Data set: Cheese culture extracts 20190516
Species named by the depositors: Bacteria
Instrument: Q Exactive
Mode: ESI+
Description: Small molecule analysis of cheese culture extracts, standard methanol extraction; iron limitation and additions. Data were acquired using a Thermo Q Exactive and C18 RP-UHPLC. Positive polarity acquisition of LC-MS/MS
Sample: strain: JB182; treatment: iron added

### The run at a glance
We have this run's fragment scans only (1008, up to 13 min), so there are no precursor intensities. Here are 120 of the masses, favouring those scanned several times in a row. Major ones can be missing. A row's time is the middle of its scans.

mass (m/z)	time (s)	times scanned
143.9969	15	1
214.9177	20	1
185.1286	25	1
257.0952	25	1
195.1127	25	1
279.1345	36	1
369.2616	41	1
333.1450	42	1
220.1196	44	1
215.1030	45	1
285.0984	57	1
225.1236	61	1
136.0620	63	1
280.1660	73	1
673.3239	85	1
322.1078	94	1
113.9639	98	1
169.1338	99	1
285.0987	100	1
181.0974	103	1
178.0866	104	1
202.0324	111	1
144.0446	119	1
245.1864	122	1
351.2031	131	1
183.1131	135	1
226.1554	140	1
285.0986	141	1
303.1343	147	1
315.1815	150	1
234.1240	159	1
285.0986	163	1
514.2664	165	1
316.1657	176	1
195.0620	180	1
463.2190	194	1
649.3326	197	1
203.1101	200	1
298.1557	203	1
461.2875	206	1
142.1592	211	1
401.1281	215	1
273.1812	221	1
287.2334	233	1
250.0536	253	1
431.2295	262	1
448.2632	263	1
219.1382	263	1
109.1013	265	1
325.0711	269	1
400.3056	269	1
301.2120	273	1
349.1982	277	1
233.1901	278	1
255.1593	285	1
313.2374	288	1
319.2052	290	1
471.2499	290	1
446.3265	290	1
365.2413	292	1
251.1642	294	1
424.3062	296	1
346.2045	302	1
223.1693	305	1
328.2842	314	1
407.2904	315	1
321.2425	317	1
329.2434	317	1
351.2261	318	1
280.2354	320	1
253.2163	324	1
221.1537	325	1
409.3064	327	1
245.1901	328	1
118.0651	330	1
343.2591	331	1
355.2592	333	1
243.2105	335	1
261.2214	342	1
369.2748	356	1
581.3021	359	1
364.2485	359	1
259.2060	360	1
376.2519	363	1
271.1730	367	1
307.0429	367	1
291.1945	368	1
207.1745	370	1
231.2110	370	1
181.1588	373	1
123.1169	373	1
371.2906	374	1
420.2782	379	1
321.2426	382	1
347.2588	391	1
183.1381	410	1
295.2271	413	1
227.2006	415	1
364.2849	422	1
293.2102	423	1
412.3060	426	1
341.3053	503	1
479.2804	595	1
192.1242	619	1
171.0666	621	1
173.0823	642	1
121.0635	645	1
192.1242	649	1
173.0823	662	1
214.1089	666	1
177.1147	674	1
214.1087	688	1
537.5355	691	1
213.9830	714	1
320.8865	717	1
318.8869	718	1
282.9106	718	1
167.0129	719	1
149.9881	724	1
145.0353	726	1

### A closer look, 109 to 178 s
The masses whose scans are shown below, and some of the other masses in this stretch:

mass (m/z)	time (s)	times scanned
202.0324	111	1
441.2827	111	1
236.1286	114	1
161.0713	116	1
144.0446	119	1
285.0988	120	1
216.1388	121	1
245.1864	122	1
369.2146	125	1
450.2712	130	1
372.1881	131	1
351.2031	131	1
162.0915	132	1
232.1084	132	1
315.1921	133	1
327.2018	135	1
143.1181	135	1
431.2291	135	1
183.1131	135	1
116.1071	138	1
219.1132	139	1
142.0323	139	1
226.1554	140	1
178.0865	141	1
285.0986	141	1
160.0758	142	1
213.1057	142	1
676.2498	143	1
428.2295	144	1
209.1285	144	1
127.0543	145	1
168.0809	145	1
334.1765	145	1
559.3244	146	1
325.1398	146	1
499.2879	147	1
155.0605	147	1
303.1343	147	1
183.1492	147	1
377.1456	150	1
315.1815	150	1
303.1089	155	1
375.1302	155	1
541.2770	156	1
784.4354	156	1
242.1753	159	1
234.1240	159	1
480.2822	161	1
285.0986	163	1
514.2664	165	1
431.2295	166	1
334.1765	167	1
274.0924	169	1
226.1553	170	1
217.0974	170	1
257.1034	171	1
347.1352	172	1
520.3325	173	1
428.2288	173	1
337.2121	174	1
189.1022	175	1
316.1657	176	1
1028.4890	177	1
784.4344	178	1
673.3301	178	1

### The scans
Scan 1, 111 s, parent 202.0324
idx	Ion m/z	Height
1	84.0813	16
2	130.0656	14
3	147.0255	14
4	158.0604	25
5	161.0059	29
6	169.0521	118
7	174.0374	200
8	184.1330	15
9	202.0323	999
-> Composition C11H8NOS+; not identified further.
Fragment ions: 202.0323 C11H8NOS+ (precursor) | 174.0374 C10H8NS+ loss of CO | 169.0521 C11H7NO+• | 161.0059 C9H5OS+ loss of C2H3N | 158.0604 C10H8NO+ loss of CS | 147.0255 C9H7S+ loss of C2HNO | 130.0656 C9H8N+ loss of C2OS

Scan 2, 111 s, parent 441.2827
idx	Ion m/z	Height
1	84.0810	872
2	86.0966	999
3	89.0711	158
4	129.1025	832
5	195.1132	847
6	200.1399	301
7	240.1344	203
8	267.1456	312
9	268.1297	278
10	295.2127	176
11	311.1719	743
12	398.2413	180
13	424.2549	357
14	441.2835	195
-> Best ion formula, uncertain: C20H37N6O5+.
Fragment ions: 441.2835 C20H37N6O5+ (precursor) | 424.2549 C20H34N5O5+ loss of NH3 | 398.2413 C18H32N5O5+ loss of C2H5N | 311.1719 C14H23N4O4+ | 295.2127 C15H27N4O2+ | 268.1297 C12H18N3O4+ | 267.1456 C12H19N4O3+ | 240.1344 C11H18N3O3+ | 200.1399 C9H18N3O2+ | 195.1132 C10H15N2O2+ | 129.1025 C6H13N2O+ | 89.0711 C3H9N2O+ | 86.0966 C5H12N+ | 84.0810 C5H10N+

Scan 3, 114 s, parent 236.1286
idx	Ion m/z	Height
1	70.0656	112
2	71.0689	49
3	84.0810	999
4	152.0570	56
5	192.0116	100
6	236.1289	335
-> C13H18NO3+; most likely C13H17NO3 as [M+H]+. No structure assigned.
Fragment ions: 236.1289 C13H18NO3+ (precursor) | 84.0810 C5H10N+ | 70.0656 C4H8N+

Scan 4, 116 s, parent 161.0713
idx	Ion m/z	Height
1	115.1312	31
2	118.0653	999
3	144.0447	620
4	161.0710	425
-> C9H9N2O+; most likely C9H8N2O as [M+H]+. No structure assigned. Class: Indoles and derivatives.
Possible structures for C9H8N2O [M+H]+ (probability): 0.19 1H-indole-3-carboxamide, NC(=O)c1c[nH]c2ccccc12 | 0.81 other
Fragment ions: 161.0710 C9H9N2O+ (precursor) | 144.0447 C9H6NO+ loss of NH3 | 118.0653 C8H8N+ loss of HNCO

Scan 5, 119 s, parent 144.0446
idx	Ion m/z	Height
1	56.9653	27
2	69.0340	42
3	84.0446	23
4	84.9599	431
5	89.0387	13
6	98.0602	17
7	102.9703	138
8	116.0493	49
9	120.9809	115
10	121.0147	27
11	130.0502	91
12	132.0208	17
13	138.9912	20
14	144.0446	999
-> Appears at about the same time as scan 4, and the two masses fit one molecule, C9H8N2O, as [M+H]+ there and [M+H-NH3]+ here. The ion is then C9H6NO+.

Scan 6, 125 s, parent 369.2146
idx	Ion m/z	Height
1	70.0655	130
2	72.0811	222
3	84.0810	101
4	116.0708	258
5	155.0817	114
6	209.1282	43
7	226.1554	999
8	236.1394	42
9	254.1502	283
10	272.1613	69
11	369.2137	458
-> Best ion formula, uncertain: C17H29N4O5+.
Fragment ions: 369.2137 C17H29N4O5+ (precursor) | 272.1613 C12H22N3O4+ loss of C5H7NO | 254.1502 C12H20N3O3+ | 236.1394 C12H18N3O2+ | 226.1554 C11H20N3O2+ | 209.1282 C11H17N2O2+ | 155.0817 C7H11N2O2+ | 116.0708 C5H10NO2+ | 84.0810 C5H10N+ | 72.0811 C4H10N+ | 70.0655 C4H8N+

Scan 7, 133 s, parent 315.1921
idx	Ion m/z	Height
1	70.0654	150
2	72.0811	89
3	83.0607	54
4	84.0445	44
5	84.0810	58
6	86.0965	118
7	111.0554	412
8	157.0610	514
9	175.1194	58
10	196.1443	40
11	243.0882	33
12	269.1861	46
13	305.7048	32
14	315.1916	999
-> Small ions: 157.0610 C6H9N2O3+, 111.0554 C5H7N2O+, 86.0965 C5H12N+, 84.0810 C5H10N+, 84.0445 C4H6NO+, 83.0607 C4H7N2+, 72.0811 C4H10N+, 70.0654 C4H8N+. Commonly read as 86.0965 (leucine or isoleucine immonium), 70.0654 (proline immonium), though other structures fit.

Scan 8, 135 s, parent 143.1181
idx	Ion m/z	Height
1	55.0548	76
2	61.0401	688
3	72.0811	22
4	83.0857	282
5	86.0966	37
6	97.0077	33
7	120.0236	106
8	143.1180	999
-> C7H15N2O+; most likely C7H14N2O as [M+H]+. No structure assigned.
Possible structures for C7H14N2O [M+H]+ (probability): 0.23 cyclohexylurea, NC(=O)NC1CCCCC1 | 0.05 N-cyclohexyl-N-methylnitrous amide, CN(N=O)C1CCCCC1 | 0.03 N-(cyclohexylamino)formamide, O=CNNC1CCCCC1 | 0.69 other
Fragment ions: 143.1180 C7H15N2O+ (precursor) | 86.0966 C5H12N+ loss of C2H3NO | 83.0857 C6H11+ loss of CH4N2O | 55.0548 C4H7+ loss of C3H8N2O

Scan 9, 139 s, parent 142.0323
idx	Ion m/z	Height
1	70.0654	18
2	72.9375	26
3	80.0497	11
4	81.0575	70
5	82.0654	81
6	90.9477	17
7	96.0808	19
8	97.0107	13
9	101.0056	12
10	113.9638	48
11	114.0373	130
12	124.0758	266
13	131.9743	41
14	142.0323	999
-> Neutral losses: CO to 114.0373. Small ions: 82.0654 C5H8N+, 70.0654 C4H8N+.

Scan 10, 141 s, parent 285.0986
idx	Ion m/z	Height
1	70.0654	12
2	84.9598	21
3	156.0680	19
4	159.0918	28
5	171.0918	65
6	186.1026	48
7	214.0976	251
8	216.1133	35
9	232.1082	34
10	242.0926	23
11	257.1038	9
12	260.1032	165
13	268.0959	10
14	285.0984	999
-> Best ion formula, uncertain: C14H13N4O3+. This ion alone may not settle the call.
Fragment ions: 285.0984 C14H13N4O3+ (precursor) | 242.0926 C13H12N3O2+ loss of HNCO | 214.0976 C12H12N3O+ loss of C2HNO2 | 186.1026 C11H12N3+ loss of C3HNO3 | 171.0918 C11H11N2+ | 159.0918 C10H11N2+ | 70.0654 C4H8N+

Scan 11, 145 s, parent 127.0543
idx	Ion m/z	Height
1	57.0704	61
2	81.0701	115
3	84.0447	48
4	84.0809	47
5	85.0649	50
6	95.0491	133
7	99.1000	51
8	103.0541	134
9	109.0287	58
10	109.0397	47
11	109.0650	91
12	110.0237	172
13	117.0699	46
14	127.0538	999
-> Unknown.

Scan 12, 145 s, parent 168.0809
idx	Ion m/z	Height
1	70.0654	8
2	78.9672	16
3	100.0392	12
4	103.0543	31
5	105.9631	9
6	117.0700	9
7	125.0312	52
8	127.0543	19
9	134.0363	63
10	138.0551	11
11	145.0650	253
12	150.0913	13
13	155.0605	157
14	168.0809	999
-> Small ions: 127.0543 C10H7+.

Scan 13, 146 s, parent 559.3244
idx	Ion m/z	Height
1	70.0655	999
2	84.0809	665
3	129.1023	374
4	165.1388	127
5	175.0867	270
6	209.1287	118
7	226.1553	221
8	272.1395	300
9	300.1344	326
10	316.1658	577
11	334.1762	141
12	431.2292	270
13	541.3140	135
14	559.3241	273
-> Best ion formula, uncertain: C28H43N6O6+.
Fragment ions: 559.3241 C28H43N6O6+ (precursor) | 541.3140 C28H41N6O5+ loss of H2O | 431.2292 C22H31N4O5+ | 334.1762 C17H24N3O4+ | 316.1658 C17H22N3O3+ | 300.1344 C16H18N3O3+ | 272.1395 C15H18N3O2+ | 226.1553 C11H20N3O2+ | 209.1287 C11H17N2O2+ | 175.0867 C10H11N2O+ | 165.1388 C10H17N2+ | 129.1023 C6H13N2O+ | 84.0809 C5H10N+ | 70.0655 C4H8N+

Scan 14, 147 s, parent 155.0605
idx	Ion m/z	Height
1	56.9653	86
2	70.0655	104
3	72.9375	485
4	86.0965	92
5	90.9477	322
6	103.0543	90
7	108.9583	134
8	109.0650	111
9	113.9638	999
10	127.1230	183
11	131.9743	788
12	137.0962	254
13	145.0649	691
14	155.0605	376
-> Unassigned.

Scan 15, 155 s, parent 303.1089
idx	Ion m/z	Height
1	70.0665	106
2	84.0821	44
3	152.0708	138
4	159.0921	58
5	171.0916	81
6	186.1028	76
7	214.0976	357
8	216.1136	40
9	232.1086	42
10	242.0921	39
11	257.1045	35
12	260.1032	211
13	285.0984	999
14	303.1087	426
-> [M+H]+ of C14H14N4O4; best candidate, uncertain: Cc1cc2nc3c(=O)[nH]c(=O)nc-3n(CC(O)O)c2cc1C. Class: Pteridines and derivatives.
Possible structures for C14H14N4O4 [M+H]+ (probability): 0.57 Cc1cc2nc3c(=O)[nH]c(=O)nc-3n(CC(O)O)c2cc1C | 0.43 other
Fragment ions: 303.1087 C14H15N4O4+ (precursor) | 285.0984 C14H13N4O3+ loss of H2O | 260.1032 C13H14N3O3+ loss of HNCO | 232.1086 C12H14N3O2+ loss of C2HNO2 | 214.0976 C12H12N3O+ loss of C2H3NO3 | 186.1028 C11H12N3+ | 171.0916 C11H11N2+ | 159.0921 C10H11N2+ | 152.0708 C8H10NO2+

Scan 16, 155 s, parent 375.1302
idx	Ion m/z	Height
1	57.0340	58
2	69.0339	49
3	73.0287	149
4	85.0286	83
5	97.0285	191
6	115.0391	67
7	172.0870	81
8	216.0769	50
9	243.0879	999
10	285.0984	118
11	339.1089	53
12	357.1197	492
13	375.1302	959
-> C17H19N4O6+; most likely C17H18N4O6 as [M+H]+. No structure assigned. Class: Pteridines and derivatives.
Fragment ions: 375.1302 C17H19N4O6+ (precursor) | 357.1197 C17H17N4O5+ loss of H2O | 339.1089 C17H15N4O4+ loss of 2 H2O | 285.0984 C14H13N4O3+ loss of C3H6O3 | 243.0879 C12H11N4O2+ | 216.0769 C11H10N3O2+ | 172.0870 C10H10N3+ | 115.0391 C5H7O3+ | 97.0285 C5H5O2+ | 85.0286 C4H5O2+ | 73.0287 C3H5O2+ | 69.0339 C4H5O+ | 57.0340 C3H5O+

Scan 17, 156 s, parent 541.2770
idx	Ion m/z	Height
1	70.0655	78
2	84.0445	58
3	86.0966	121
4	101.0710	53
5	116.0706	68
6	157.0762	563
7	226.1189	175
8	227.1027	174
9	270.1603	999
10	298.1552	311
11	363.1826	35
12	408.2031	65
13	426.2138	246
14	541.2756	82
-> Formula candidates: C27H37N6O6+ 0.20. Small ions: 157.0762 C10H9N2+, 116.0706 C5H10NO2+, 101.0710 C4H9N2O+, 86.0966 C5H12N+, 84.0445 C4H6NO+, 70.0655 C4H8N+.

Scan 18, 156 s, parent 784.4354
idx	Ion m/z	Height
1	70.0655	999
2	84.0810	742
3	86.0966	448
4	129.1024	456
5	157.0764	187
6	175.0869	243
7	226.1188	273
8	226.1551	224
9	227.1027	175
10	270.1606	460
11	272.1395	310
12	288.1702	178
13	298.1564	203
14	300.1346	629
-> Small ions: 157.0764 C10H9N2+, 129.1024 C6H13N2O+, 86.0966 C5H12N+, 84.0810 C5H10N+, 70.0655 C4H8N+. Commonly read as 86.0966 (leucine or isoleucine immonium), 84.0810 (lysine or pipecolate immonium), 70.0655 (proline immonium), though other structures fit.

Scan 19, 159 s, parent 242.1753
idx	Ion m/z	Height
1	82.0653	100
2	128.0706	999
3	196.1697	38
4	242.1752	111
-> C13H24NO3+; most likely C13H23NO3 as [M+H]+. No structure assigned.
Fragment ions: 242.1752 C13H24NO3+ (precursor) | 128.0706 C6H10NO2+ | 82.0653 C5H8N+

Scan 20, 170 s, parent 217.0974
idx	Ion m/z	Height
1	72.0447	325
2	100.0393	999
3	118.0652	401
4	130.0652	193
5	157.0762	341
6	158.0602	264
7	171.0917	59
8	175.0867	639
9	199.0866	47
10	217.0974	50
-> [M+H]+ of C12H12N2O2; best candidate, uncertain: N-Acetyl-beta-oxotryptamine, CC(=O)NCC(=O)c1c[nH]c2ccccc12. Class: Indoles and derivatives.
Possible structures for C12H12N2O2 [M+H]+ (probability): 0.70 N-Acetyl-beta-oxotryptamine, CC(=O)NCC(=O)c1c[nH]c2ccccc12 | 0.04 N-[(1S)-1-(1H-indol-3-yl)-2-oxoethyl]acetamide, CC(=O)NC(C=O)c1c[nH]c2ccccc12 | 0.26 other
Fragment ions: 217.0974 C12H13N2O2+ (precursor) | 199.0866 C12H11N2O+ loss of H2O | 175.0867 C10H11N2O+ loss of C2H2O | 171.0917 C11H11N2+ loss of CH2O2 | 158.0602 C10H8NO+ loss of C2H5NO | 157.0762 C10H9N2+ loss of C2H4O2 | 130.0652 C9H8N+ loss of C3H5NO2 | 118.0652 C8H8N+ loss of C4H5NO2 | 100.0393 C4H6NO2+ | 72.0447 C3H6NO+

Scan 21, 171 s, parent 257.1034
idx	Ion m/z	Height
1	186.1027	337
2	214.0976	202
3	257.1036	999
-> [M+H]+ of C13H12N4O2, probably Lumiflavin, Cc1cc2nc3c(O)nc(=O)nc-3n(C)c2cc1C. Class: Pteridines and derivatives.
Possible structures for C13H12N4O2 [M+H]+ (probability): 0.82 Lumiflavin, Cc1cc2nc3c(O)nc(=O)nc-3n(C)c2cc1C | 0.18 other
Fragment ions: 257.1036 C13H13N4O2+ (precursor) | 214.0976 C12H12N3O+ loss of HNCO | 186.1027 C11H12N3+ loss of C2HNO2

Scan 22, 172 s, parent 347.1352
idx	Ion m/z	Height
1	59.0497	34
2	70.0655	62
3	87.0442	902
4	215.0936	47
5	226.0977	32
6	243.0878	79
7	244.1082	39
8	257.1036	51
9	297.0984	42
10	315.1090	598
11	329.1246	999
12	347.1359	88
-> C16H19N4O5+; most likely C16H18N4O5 as [M+H]+. No structure assigned.
Fragment ions: 347.1359 C16H19N4O5+ (precursor) | 329.1246 C16H17N4O4+ loss of H2O | 315.1090 C15H15N4O4+ loss of CH4O | 297.0984 C15H13N4O3+ | 257.1036 C13H13N4O2+ loss of C3H6O3 | 243.0878 C12H11N4O2+ | 215.0936 C11H11N4O+ | 87.0442 C4H7O2+ | 70.0655 C4H8N+

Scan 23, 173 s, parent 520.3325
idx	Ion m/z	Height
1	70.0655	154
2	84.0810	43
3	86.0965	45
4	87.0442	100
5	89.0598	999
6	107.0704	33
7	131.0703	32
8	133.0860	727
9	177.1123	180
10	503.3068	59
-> Composition C22H50NO12+; not identified further. Class: Organooxygen compounds.
Fragment ions: 503.3068 C22H47O12+ loss of NH3 | 177.1123 C8H17O4+ | 133.0860 C6H13O3+ | 89.0598 C4H9O2+ | 87.0442 C4H7O2+

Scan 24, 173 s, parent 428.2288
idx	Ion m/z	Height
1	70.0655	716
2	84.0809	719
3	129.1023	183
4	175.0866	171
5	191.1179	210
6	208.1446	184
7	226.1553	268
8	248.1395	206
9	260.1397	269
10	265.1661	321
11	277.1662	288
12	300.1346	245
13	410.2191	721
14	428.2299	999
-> Composition C22H30N5O4+; not identified further.
Fragment ions: 428.2299 C22H30N5O4+ (precursor) | 410.2191 C22H28N5O3+ loss of H2O | 300.1346 C16H18N3O3+ | 277.1662 C14H21N4O2+ | 265.1661 C13H21N4O2+ | 260.1397 C14H18N3O2+ | 248.1395 C13H18N3O2+ | 226.1553 C11H20N3O2+ | 208.1446 C11H18N3O+ | 191.1179 C11H15N2O+ | 175.0866 C10H11N2O+ | 129.1023 C6H13N2O+ | 84.0809 C5H10N+ | 70.0655 C4H8N+

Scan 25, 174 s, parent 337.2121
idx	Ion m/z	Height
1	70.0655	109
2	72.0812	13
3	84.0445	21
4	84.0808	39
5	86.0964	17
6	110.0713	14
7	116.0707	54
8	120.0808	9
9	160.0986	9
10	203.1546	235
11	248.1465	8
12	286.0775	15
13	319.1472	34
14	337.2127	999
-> Best ion formula, uncertain: C18H29N2O4+. This spectrum alone may not be enough to confirm it.
Fragment ions: 337.2127 C18H29N2O4+ (precursor) | 203.1546 C13H19N2+ | 116.0707 C5H10NO2+ | 86.0964 C5H12N+ | 84.0808 C5H10N+ | 84.0445 C4H6NO+ | 72.0812 C4H10N+ | 70.0655 C4H8N+

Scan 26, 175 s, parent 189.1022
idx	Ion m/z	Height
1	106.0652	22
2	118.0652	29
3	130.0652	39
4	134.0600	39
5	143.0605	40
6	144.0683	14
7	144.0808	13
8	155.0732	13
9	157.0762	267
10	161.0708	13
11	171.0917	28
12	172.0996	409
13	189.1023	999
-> C11H13N2O+; most likely C11H12N2O as [M+H]+. No structure assigned.
Fragment ions: 189.1023 C11H13N2O+ (precursor) | 172.0996 C11H12N2+• | 171.0917 C11H11N2+ loss of H2O | 157.0762 C10H9N2+ loss of CH4O | 143.0605 C9H7N2+ loss of C2H6O | 134.0600 C8H8NO+ loss of C3H5N | 130.0652 C9H8N+ loss of C2H5NO | 118.0652 C8H8N+ loss of C3H5NO | 106.0652 C7H8N+ loss of C4H5NO

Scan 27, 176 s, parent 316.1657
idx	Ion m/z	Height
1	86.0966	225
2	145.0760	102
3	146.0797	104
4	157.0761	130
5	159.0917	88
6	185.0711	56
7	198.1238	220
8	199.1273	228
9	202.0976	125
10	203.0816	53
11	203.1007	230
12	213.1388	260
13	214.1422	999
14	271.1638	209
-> Composition C17H22N3O3+; not identified further. This scan alone may not settle the call.

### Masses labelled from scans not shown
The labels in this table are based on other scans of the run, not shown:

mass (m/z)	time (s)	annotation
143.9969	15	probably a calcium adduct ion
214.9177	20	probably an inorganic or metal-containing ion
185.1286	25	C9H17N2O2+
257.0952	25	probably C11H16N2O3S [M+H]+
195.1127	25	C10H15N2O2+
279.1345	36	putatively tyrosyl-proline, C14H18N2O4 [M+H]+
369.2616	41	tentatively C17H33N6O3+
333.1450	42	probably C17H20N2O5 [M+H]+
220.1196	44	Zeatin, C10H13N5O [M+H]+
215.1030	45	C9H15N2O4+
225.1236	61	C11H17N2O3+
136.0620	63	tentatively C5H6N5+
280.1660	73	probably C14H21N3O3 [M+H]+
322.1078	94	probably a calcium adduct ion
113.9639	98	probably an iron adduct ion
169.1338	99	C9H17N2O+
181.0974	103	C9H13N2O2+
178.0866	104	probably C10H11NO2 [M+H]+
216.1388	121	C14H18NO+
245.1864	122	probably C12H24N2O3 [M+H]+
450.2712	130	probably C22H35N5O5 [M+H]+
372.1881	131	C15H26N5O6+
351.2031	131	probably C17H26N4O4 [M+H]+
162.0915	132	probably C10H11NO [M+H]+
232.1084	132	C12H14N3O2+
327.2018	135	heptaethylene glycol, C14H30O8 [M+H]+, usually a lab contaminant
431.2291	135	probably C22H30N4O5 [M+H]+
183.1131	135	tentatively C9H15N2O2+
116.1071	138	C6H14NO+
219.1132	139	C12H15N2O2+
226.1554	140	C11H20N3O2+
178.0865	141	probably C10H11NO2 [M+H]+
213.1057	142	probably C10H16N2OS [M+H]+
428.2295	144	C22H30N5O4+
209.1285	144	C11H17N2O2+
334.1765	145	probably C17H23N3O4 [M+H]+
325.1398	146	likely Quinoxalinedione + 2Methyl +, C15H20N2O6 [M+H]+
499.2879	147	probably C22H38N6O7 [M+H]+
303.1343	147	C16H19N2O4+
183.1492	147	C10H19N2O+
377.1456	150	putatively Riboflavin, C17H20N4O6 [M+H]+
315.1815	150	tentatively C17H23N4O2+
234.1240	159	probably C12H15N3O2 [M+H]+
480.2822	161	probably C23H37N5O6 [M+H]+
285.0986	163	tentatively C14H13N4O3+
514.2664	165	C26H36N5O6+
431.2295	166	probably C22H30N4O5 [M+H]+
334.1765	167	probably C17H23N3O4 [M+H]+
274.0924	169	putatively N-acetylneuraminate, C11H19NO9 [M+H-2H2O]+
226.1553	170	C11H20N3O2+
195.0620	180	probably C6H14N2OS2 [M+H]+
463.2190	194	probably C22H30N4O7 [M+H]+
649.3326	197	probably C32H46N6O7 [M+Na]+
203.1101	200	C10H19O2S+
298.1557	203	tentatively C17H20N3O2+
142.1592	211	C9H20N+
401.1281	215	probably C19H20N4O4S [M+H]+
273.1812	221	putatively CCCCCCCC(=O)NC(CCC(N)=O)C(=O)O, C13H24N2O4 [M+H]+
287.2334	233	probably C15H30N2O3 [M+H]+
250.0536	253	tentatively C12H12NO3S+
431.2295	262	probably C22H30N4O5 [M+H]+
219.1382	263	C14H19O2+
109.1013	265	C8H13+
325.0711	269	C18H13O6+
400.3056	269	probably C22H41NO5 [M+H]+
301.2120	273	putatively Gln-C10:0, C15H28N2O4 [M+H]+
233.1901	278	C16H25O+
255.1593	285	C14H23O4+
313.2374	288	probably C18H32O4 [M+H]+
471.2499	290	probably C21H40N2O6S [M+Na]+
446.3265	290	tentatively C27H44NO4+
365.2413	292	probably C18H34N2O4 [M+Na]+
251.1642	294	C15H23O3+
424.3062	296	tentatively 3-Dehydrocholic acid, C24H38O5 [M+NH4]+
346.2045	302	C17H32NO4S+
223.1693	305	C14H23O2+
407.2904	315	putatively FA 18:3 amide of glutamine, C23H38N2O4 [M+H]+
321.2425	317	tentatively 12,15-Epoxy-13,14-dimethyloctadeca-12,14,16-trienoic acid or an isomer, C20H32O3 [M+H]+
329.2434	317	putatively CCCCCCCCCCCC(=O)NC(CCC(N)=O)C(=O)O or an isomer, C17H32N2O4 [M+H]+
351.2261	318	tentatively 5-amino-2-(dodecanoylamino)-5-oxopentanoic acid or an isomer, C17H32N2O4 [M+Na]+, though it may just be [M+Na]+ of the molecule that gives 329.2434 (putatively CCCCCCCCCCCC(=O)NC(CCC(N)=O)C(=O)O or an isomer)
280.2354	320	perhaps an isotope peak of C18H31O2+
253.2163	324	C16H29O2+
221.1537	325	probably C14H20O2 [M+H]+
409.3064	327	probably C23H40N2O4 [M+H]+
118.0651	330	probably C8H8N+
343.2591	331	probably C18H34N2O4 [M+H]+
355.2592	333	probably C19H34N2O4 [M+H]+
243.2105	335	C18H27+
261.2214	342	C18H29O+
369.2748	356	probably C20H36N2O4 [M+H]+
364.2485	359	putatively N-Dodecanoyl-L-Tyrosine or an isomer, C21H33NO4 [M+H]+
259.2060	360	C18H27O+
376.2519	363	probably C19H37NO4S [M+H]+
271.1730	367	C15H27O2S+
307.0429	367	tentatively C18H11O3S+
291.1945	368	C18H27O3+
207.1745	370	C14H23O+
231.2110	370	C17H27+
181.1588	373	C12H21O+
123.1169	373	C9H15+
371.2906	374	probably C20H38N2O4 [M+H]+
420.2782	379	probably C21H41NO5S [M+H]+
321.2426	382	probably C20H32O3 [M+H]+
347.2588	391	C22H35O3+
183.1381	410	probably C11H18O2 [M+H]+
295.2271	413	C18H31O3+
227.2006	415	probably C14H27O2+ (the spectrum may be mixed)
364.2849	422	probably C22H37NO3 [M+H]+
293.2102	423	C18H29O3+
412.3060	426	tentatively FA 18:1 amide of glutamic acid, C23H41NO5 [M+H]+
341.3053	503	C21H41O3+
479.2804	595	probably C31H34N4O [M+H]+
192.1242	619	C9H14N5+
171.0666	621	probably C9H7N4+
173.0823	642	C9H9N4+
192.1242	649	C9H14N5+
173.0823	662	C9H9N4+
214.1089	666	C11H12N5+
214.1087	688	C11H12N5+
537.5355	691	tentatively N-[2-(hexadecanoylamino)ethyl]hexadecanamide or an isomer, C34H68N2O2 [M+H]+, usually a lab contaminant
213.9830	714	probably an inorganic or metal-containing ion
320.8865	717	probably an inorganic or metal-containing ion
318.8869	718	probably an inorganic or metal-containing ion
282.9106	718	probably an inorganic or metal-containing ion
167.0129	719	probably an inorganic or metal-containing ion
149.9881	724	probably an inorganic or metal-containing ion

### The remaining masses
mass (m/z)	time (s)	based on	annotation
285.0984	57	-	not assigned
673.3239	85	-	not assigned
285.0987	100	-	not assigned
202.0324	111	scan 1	C11H8NOS+
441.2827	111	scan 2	tentatively C20H37N6O5+
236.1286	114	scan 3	probably C13H17NO3 [M+H]+
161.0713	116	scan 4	probably C9H8N2O [M+H]+
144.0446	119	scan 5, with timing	probably [M+H-NH3]+ of the molecule that gives 161.0713 (C9H8N2O)
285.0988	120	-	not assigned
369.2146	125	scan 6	tentatively C17H29N4O5+
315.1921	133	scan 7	not assigned
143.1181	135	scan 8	probably C7H14N2O [M+H]+
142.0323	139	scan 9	not assigned
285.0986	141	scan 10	tentatively C14H13N4O3+
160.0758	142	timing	probably [M+H-H2O]+ of the molecule that gives 178.0865 (C10H11NO2)
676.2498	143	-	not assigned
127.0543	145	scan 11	not assigned
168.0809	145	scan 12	not assigned
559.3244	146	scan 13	tentatively C28H43N6O6+
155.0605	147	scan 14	not assigned
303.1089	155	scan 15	tentatively Cc1cc2nc3c(=O)[nH]c(=O)nc-3n(CC(O)O)c2cc1C, C14H14N4O4 [M+H]+
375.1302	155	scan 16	probably C17H18N4O6 [M+H]+
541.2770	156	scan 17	not assigned
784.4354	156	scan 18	not assigned
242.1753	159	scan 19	probably C13H23NO3 [M+H]+
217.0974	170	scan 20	tentatively N-Acetyl-beta-oxotryptamine, C12H12N2O2 [M+H]+
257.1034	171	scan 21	likely Lumiflavin, C13H12N4O2 [M+H]+
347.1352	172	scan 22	probably C16H18N4O5 [M+H]+
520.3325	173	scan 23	C22H50NO12+
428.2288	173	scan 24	C22H30N5O4+
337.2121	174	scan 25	tentatively C18H29N2O4+
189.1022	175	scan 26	probably C11H12N2O [M+H]+
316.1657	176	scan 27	probably C17H22N3O3+
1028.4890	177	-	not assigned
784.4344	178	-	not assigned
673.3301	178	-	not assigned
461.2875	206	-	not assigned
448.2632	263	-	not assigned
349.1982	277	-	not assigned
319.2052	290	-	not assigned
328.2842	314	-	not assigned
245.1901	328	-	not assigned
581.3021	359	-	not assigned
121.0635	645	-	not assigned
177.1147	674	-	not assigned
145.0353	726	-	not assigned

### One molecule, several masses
- At 116 s, 2 masses probably come from one molecule, C9H8N2O: 161.0713 [M+H]+ and 144.0446 [M+H-NH3]+.
- At 141 s, 2 masses probably come from one molecule, C10H11NO2: 178.0865 [M+H]+ and 160.0758 [M+H-H2O]+.